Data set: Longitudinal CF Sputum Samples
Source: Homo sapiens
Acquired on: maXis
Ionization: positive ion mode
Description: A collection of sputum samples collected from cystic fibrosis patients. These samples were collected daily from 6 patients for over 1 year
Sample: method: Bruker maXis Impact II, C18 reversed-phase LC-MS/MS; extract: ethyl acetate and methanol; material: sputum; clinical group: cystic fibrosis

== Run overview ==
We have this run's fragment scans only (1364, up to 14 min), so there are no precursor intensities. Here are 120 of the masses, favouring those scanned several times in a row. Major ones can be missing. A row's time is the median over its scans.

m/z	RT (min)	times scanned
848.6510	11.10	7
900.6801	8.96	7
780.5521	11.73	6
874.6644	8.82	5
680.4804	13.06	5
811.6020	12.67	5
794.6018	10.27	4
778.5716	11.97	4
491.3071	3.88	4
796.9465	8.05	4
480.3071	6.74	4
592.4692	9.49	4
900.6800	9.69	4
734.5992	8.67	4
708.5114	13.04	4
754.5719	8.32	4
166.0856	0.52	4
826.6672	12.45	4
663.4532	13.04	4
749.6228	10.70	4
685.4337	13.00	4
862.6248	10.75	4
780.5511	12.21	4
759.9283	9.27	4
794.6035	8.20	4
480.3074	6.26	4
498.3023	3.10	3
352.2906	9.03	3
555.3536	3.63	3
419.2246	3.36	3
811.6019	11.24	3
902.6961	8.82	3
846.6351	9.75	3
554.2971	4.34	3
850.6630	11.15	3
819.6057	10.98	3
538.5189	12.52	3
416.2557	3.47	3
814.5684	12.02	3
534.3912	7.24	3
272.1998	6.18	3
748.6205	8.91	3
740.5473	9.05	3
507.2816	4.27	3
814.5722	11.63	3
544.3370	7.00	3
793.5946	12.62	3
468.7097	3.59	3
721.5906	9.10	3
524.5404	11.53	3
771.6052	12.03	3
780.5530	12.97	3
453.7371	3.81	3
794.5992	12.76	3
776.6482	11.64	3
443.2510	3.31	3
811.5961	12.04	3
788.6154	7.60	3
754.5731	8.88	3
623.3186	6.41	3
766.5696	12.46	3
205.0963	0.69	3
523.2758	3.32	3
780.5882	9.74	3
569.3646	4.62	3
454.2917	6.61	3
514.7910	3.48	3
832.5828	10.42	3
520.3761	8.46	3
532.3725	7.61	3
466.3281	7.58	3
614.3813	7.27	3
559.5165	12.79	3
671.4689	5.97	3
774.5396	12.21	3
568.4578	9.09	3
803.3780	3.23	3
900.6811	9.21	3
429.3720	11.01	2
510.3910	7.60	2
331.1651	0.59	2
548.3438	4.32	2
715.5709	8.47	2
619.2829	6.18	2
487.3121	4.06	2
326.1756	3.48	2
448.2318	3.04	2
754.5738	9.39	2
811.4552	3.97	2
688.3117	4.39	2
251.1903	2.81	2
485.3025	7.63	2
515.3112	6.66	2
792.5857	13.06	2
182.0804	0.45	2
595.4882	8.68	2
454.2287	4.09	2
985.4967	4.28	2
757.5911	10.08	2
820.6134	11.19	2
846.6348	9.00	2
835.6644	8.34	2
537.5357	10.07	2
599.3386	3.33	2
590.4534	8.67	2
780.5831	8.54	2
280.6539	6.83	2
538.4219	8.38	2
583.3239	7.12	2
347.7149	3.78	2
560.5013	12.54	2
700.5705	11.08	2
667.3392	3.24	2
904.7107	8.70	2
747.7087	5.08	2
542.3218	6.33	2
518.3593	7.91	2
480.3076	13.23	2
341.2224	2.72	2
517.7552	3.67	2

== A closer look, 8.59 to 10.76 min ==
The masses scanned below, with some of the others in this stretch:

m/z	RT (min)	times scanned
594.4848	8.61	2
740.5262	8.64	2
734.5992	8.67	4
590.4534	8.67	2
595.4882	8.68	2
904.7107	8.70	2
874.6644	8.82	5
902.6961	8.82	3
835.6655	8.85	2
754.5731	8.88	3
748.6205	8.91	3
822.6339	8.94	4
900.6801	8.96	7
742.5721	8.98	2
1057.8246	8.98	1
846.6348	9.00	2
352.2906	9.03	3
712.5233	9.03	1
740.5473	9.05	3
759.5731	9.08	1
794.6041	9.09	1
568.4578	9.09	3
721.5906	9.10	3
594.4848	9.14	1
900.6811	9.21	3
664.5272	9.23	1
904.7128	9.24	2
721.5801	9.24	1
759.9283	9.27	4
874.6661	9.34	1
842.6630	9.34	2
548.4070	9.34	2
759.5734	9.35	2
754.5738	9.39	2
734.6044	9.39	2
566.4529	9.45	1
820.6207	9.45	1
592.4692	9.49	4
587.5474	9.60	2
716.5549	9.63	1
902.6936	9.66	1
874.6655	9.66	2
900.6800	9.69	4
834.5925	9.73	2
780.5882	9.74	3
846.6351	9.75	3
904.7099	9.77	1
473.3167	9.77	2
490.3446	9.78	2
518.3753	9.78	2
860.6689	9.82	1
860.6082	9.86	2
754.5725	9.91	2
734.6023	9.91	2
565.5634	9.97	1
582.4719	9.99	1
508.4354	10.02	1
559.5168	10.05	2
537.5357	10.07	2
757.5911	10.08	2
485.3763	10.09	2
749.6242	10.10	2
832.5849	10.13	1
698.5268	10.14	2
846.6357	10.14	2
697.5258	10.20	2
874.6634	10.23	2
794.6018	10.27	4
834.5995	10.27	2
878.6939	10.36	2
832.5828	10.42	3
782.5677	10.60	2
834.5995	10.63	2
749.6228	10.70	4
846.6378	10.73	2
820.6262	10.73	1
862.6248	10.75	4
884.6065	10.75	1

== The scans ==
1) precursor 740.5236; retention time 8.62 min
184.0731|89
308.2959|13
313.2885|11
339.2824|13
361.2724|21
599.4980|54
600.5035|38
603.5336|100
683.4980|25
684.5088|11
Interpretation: Ion formula C41H75NO8P+; adduct and structure open. Confidence 0.94. Likely class: Glycerophospholipids.
Annotated peaks:
  313.2885 C23H37+
  361.2724 C23H37O3+
  599.4980 C39H67O4+
  603.5336 C39H71O4+
  683.4980 C39H72O7P+
  684.5088 C39H73O7P+•

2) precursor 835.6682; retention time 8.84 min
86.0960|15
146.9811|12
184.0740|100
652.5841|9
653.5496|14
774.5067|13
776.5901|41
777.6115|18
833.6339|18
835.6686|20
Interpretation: Ion C49H92N2O6P+, likely [M+H]+ of C49H91N2O6P; structure open. Confidence 0.74.
Annotated peaks:
  86.0960 C5H12N+
  776.5901 C46H83NO6P+
  777.6115 C47H86O6P+
  835.6686 precursor

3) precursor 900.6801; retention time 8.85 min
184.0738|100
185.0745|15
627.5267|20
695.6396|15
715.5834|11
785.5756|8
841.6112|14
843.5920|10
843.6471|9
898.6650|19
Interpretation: Tentatively the lipid PC O-46:8 (C54H94NO7P, [M+H]+). A better scan would help confirm this. Confidence 0.70.
Annotated peaks:
  695.6396 C44H88O3P+
  785.5756 C48H82O6P+

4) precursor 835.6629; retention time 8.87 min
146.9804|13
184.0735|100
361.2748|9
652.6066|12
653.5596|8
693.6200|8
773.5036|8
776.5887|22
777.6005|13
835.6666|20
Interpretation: Tentatively the lipid SM 44:5;O2 (C49H91N2O6P, [M+H]+). A better scan would help confirm this. Confidence 0.68.
Annotated peaks:
  776.5887 C46H83NO6P+
  777.6005 C46H84NO6P+•
  835.6666 precursor

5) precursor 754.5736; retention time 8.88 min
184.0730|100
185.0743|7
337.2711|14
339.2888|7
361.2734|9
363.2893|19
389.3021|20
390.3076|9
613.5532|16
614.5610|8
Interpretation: Tentative composition C43H81NO7P+. Confidence 0.72.
Annotated peaks:
  337.2711 C21H37O3+
  339.2888 C21H39O3+
  361.2734 C23H37O3+
  389.3021 C25H41O3+
  613.5532 C41H73O3+
  614.5610 C37H77NO3P+

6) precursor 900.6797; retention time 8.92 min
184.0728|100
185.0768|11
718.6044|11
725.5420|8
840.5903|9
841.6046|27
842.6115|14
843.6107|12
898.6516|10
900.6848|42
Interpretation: Likely the lipid PC O-46:8 (C54H94NO7P, [M+H]+). A better scan would help confirm this. Confidence 0.71.
Annotated peaks:
  725.5420 C42H78O7P+
  841.6046 C51H86O7P+
  842.6115 C51H87O7P+•
  843.6107 C50H86NO7P+•
  900.6848 precursor

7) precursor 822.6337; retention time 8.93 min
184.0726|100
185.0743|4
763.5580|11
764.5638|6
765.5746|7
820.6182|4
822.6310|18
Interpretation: Ion C48H89NO7P+, likely [M+H]+ of C48H88NO7P; structure open. Confidence 0.81. Likely class: Glycerophospholipids. A better scan would help confirm this.
Annotated peaks:
  763.5580 C45H80O7P+
  765.5746 C45H82O7P+
  822.6310 precursor

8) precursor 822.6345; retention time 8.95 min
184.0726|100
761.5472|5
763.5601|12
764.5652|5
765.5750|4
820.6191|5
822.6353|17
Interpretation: Ion C48H89NO7P+, likely [M+H]+ of C48H88NO7P; structure open. Confidence 0.82. Likely class: Glycerophospholipids. A better scan would help confirm this.
Annotated peaks:
  763.5601 C45H80O7P+
  765.5750 C45H82O7P+
  822.6353 precursor

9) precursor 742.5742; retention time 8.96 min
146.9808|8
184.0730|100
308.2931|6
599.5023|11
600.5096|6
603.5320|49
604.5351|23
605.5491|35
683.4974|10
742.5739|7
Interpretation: Ion C42H81NO7P+, likely [M+H]+ of C42H80NO7P; structure open. A better scan would help confirm this. Confidence 0.87.
Annotated peaks:
  308.2931 C20H38NO+
  599.5023 C39H67O4+
  600.5096 C35H71NO4P+
  603.5320 C39H71O4+
  605.5491 C39H73O4+
  683.4974 C39H72O7P+
  742.5739 precursor

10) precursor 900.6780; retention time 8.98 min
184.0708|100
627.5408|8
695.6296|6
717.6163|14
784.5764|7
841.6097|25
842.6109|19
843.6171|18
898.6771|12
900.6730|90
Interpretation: Tentatively the lipid PC O-46:8 (C54H94NO7P, [M+H]+). A better scan would help confirm this. Confidence 0.68.
Annotated peaks:
  627.5408 C38H76O4P+
  695.6296 C47H83O3+
  784.5764 C51H79NO3P+
  841.6097 C51H86O7P+
  842.6109 C51H87O7P+•
  843.6171 C51H88O7P+
  900.6730 precursor

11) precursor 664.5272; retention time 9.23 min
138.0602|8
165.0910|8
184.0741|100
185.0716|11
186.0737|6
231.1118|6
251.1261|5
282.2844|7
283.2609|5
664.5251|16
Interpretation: Lipid PC O-28:0 (C36H74NO7P, [M+H]+); chains and positions are not fixed. Confidence 0.92.
Annotated peaks:
  165.0910 C10H13O2+
  231.1118 C11H20O3P+
  251.1261 C14H19O4+
  283.2609 C18H35O2+
  664.5251 precursor

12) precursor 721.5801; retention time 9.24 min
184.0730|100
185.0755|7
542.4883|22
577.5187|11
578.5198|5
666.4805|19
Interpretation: Tentatively the lipid PC O-31:1 (C39H78NO7P, [M+NH4]+). Confidence 0.52.
Annotated peaks:
  542.4883 C36H64NO2+

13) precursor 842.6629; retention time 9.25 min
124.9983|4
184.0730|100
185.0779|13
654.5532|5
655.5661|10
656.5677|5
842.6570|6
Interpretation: Ion C48H93NO8P+, likely [M+H]+ of C48H92NO8P; structure open. Confidence 0.98. Likely class: Glycerophospholipids.
Annotated peaks:
  124.9983 C2H6O4P+
  654.5532 C39H77NO4P+
  842.6570 precursor

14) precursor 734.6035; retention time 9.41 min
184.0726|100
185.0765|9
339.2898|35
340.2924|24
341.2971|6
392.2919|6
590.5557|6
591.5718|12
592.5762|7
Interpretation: Level 3: PC O-33:0 | C41H84NO7P | [M+H]+.
Annotated peaks:
  339.2898 C24H37N+•

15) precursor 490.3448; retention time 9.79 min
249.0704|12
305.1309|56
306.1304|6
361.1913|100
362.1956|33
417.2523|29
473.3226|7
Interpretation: Tentative composition C29H49NO3P+. Confidence 0.69. Likely class: Benzene and substituted derivatives. A better scan would help confirm this.
Annotated peaks:
  361.1913 C21H30O3P+
  417.2523 C25H38O3P+
Candidates for C29H45O3P [M+NH4]+, with the chance of each:
  25% bis(2,4-ditert-butylphenyl) methyl phosphite, COP(Oc1ccc(C(C)(C)C)cc1C(C)(C)C)Oc1ccc(C(C)(C)C)cc1C(C)(C)C
  7% CC(C)(C)c1ccc(OP(C)(=O)Oc2ccc(C(C)(C)C)cc2C(C)(C)C)c(C(C)(C)C)c1
  68% not listed

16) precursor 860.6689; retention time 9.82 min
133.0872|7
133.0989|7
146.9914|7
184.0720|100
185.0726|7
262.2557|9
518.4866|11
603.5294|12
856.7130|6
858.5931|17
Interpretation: Tentatively the lipid PS O-42:1 (C48H94NO9P, [M+H]+). Confidence 0.58.
Annotated peaks:
  146.9914 C4H3O6+
  603.5294 C39H71O4+

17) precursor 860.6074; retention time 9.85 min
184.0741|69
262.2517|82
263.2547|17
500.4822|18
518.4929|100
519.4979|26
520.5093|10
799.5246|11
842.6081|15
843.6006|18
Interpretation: [M+H]+ of C46H85NO13. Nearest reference: Hex2Cer 18:2;O2/16:0; the fit is partial.
Annotated peaks:
  262.2517 C18H32N+
  500.4822 C34H62NO+
  518.4929 C34H64NO2+

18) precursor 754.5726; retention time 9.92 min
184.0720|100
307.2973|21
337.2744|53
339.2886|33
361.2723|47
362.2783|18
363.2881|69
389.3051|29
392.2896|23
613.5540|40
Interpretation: Tentative composition C43H81NO7P+. Confidence 0.72. Likely class: Glycerophospholipids.
Annotated peaks:
  307.2973 C21H39O+
  337.2744 C24H35N+•
  339.2886 C21H39O3+
  361.2723 C23H37O3+
  363.2881 C23H39O3+
  392.2896 C20H43NO4P+
  613.5540 C41H73O3+

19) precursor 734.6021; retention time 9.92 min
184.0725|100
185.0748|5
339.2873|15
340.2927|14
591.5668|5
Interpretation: ether phosphatidylcholine; PC O-33:0; C41H84NO7P; [M+H]+.
Annotated peaks:
  339.2873 C21H39O3+
  591.5668 C39H75O3+

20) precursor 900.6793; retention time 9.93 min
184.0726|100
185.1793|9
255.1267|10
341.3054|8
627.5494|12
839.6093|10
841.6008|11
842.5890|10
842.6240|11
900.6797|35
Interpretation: Tentative composition C54H95NO7P+. A better scan would help confirm this. Confidence 0.64.
Annotated peaks:
  839.6093 C51H86NO6P+•
  841.6008 C51H86O7P+
  900.6797 precursor

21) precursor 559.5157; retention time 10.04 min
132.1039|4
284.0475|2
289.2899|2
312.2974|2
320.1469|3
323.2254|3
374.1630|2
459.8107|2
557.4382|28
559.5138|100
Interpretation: Tentative composition C34H68N2NaO2+. Another ion of the same compound would help confirm this.

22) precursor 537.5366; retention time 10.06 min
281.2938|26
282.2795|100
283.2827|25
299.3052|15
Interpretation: Tentative composition C34H69N2O2+. A better scan would help confirm this.

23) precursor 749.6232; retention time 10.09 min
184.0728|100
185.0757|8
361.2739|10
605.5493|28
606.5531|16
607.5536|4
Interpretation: Tentatively the lipid PC O-34:0 (C42H86NO7P, [M+H]+). The selected precursor is its M+1 isotope peak. Confidence 0.59.

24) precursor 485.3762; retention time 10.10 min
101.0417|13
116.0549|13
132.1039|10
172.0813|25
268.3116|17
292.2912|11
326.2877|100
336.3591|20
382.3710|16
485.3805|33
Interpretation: Ion formula C27H53N2O3S+; adduct and structure open. A better scan would help confirm this.

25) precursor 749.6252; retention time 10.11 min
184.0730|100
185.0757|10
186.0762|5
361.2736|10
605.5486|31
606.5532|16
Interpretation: Tentatively the lipid PC O-34:0 (C42H86NO7P, [M+H]+). The selected precursor is its M+1 isotope peak. Confidence 0.59.

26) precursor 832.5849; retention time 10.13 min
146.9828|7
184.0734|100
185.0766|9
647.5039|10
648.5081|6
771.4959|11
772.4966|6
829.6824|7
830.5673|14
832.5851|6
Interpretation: Ion formula C48H83NO8P+; adduct and structure open. A better scan would help confirm this.

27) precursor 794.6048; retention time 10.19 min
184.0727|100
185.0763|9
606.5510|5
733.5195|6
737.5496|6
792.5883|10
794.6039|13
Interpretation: Tentative composition C46H85NO7P+. Confidence 0.63.

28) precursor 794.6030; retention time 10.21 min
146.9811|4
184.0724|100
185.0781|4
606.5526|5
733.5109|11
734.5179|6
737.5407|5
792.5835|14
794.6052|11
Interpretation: Tentative composition C46H85NO7P+. Confidence 0.63. Likely class: Glycerophospholipids.
Annotated peaks:
  606.5526 C35H77NO4P+
  737.5407 C43H78O7P+
  794.6052 precursor

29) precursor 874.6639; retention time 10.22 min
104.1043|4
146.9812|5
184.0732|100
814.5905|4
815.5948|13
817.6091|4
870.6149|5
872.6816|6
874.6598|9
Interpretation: Tentative composition C52H93NO7P+. A better scan would help confirm this. Confidence 0.73.
Annotated peaks:
  815.5948 C49H84O7P+
  874.6598 precursor

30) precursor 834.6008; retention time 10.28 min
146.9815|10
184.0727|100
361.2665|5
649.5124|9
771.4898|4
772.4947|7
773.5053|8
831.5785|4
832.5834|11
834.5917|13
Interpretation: Ion C48H85NO8P+, likely [M+H]+ of C48H84NO8P; structure open. Confidence 0.88. Likely class: Glycerophospholipids.

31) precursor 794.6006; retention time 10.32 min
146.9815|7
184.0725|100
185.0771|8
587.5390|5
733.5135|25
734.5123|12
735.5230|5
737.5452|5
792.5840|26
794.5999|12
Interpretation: Ion C46H85NO7P+, likely [M+H]+ of C46H84NO7P; structure open. Confidence 0.72. Likely class: Glycerophospholipids. A better scan would help confirm this.
Annotated peaks:
  587.5390 C39H71O3+
  737.5452 C43H78O7P+
  794.5999 precursor

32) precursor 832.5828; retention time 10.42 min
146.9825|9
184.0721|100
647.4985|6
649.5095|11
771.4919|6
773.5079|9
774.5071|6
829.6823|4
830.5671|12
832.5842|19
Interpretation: Tentative composition C46H84NNaO8P+. Confidence 0.61. Likely class: Glycerophospholipids.
Annotated peaks:
  146.9825 C4H4O4P+
  773.5079 C43H75NaO8P+
  832.5842 precursor

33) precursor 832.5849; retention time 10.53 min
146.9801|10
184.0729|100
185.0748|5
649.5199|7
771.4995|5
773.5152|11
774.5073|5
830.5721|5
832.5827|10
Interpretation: Tentative composition C46H84NNaO8P+. Confidence 0.61. Likely class: Glycerophospholipids.
Annotated peaks:
  146.9801 C2H5NaO4P+
  832.5827 precursor

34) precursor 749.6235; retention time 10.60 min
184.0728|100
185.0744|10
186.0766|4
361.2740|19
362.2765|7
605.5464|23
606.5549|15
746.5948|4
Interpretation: Likely the lipid PC O-34:0 (C42H86NO7P, [M+H]+). The selected precursor is its M+1 isotope peak. Confidence 0.78.

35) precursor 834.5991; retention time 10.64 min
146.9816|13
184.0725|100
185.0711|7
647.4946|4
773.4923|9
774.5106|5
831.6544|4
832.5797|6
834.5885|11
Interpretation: Likely the lipid PC 40:6 (C48H84NO8P, [M+H]+). Confidence 0.83.
Annotated peaks:
  647.4946 C36H72O7P+
  834.5885 precursor

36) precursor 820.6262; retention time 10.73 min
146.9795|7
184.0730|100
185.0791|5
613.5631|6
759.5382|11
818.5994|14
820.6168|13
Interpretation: Ion C48H87NO7P+, likely [M+H]+ of C48H86NO7P; structure open. Confidence 0.80. Likely class: Glycerophospholipids.
Annotated peaks:
  613.5631 C38H78O3P+
  820.6168 precursor

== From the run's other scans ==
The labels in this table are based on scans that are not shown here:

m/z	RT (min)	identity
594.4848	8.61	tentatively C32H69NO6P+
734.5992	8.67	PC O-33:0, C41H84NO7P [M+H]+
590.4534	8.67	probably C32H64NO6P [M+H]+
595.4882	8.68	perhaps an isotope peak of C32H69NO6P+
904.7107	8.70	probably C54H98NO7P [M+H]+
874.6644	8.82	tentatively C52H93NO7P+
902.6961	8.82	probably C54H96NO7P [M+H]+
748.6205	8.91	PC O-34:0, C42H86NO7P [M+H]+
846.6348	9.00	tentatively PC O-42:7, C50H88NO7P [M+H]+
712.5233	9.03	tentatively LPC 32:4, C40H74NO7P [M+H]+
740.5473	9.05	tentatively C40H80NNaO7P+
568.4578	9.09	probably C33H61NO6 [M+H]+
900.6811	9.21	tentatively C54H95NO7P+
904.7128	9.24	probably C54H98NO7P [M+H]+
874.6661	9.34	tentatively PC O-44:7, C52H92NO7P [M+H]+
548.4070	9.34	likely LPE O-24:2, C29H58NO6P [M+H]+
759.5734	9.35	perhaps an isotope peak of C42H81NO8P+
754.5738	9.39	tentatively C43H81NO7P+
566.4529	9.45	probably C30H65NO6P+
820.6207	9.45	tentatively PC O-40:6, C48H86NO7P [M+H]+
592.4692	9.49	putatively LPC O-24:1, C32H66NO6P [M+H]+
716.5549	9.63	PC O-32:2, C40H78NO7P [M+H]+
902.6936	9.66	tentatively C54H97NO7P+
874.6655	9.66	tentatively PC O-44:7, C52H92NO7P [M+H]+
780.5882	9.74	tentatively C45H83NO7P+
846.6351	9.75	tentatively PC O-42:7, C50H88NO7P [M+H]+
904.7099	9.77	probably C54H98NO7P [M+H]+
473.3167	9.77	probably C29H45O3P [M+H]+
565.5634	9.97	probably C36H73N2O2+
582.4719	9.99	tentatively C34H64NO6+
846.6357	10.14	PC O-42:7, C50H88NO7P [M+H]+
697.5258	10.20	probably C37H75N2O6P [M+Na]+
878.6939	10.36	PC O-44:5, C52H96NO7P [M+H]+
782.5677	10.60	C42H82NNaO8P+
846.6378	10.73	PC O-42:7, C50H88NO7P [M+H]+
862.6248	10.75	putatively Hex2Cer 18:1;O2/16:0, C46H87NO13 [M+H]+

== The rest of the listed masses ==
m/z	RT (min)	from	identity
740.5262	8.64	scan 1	C41H75NO8P+
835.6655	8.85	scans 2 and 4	tentatively SM 44:5;O2, C49H91N2O6P [M+H]+
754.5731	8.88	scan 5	tentatively C43H81NO7P+
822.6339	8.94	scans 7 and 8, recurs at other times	probably C48H88NO7P [M+H]+ (perhaps background, or a peak's tail)
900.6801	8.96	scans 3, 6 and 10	likely PC O-46:8, C54H94NO7P [M+H]+
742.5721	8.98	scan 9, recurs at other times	probably C42H80NO7P [M+H]+ (perhaps background, or a peak's tail)
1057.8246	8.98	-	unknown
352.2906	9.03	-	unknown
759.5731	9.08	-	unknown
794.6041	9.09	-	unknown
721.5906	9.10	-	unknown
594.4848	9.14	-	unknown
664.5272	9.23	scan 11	PC O-28:0, C36H74NO7P [M+H]+
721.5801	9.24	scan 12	tentatively PC O-31:1, C39H78NO7P [M+NH4]+
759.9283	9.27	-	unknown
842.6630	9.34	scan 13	probably C48H92NO8P [M+H]+
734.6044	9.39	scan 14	PC O-33:0, C41H84NO7P [M+H]+
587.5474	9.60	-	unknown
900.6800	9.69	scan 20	tentatively C54H95NO7P+
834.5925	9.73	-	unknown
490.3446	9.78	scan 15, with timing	probably [M+NH4]+ of the molecule that gives 473.3167 (C29H45O3P)
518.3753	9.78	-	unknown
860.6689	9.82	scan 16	tentatively PS O-42:1, C48H94NO9P [M+H]+
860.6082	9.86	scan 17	tentatively Hex2Cer 18:2;O2/16:0 or an isomer, C46H85NO13 [M+H]+
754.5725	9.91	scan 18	tentatively C43H81NO7P+
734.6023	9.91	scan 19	PC O-33:0, C41H84NO7P [M+H]+
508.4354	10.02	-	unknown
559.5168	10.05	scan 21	tentatively C34H68N2NaO2+
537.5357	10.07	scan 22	tentatively C34H69N2O2+
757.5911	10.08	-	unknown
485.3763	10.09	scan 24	probably C27H53N2O3S+
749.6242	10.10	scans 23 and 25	perhaps an isotope peak of C42H87NO7P+
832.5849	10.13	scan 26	probably C48H83NO8P+
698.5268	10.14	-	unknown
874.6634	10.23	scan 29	tentatively C52H93NO7P+
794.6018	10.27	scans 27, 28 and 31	probably C46H84NO7P [M+H]+
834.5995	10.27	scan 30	probably C48H84NO8P [M+H]+
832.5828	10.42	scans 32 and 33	tentatively C46H84NNaO8P+
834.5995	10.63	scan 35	likely PC 40:6, C48H84NO8P [M+H]+
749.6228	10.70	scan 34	perhaps an isotope peak of C42H87NO7P+
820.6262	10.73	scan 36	probably C48H86NO7P [M+H]+
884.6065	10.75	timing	probably [M+Na]+ of the molecule that gives 862.6248 (putatively Hex2Cer 18:1;O2/16:0)

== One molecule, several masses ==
- At 9.77 min, 2 masses probably come from one molecule, C29H45O3P: 473.3167 [M+H]+ and 490.3446 [M+NH4]+.
- At 10.75 min, 2 masses probably come from one molecule, putatively Hex2Cer 18:1;O2/16:0 (C46H87NO13): 862.6248 [M+H]+ and 884.6065 [M+Na]+.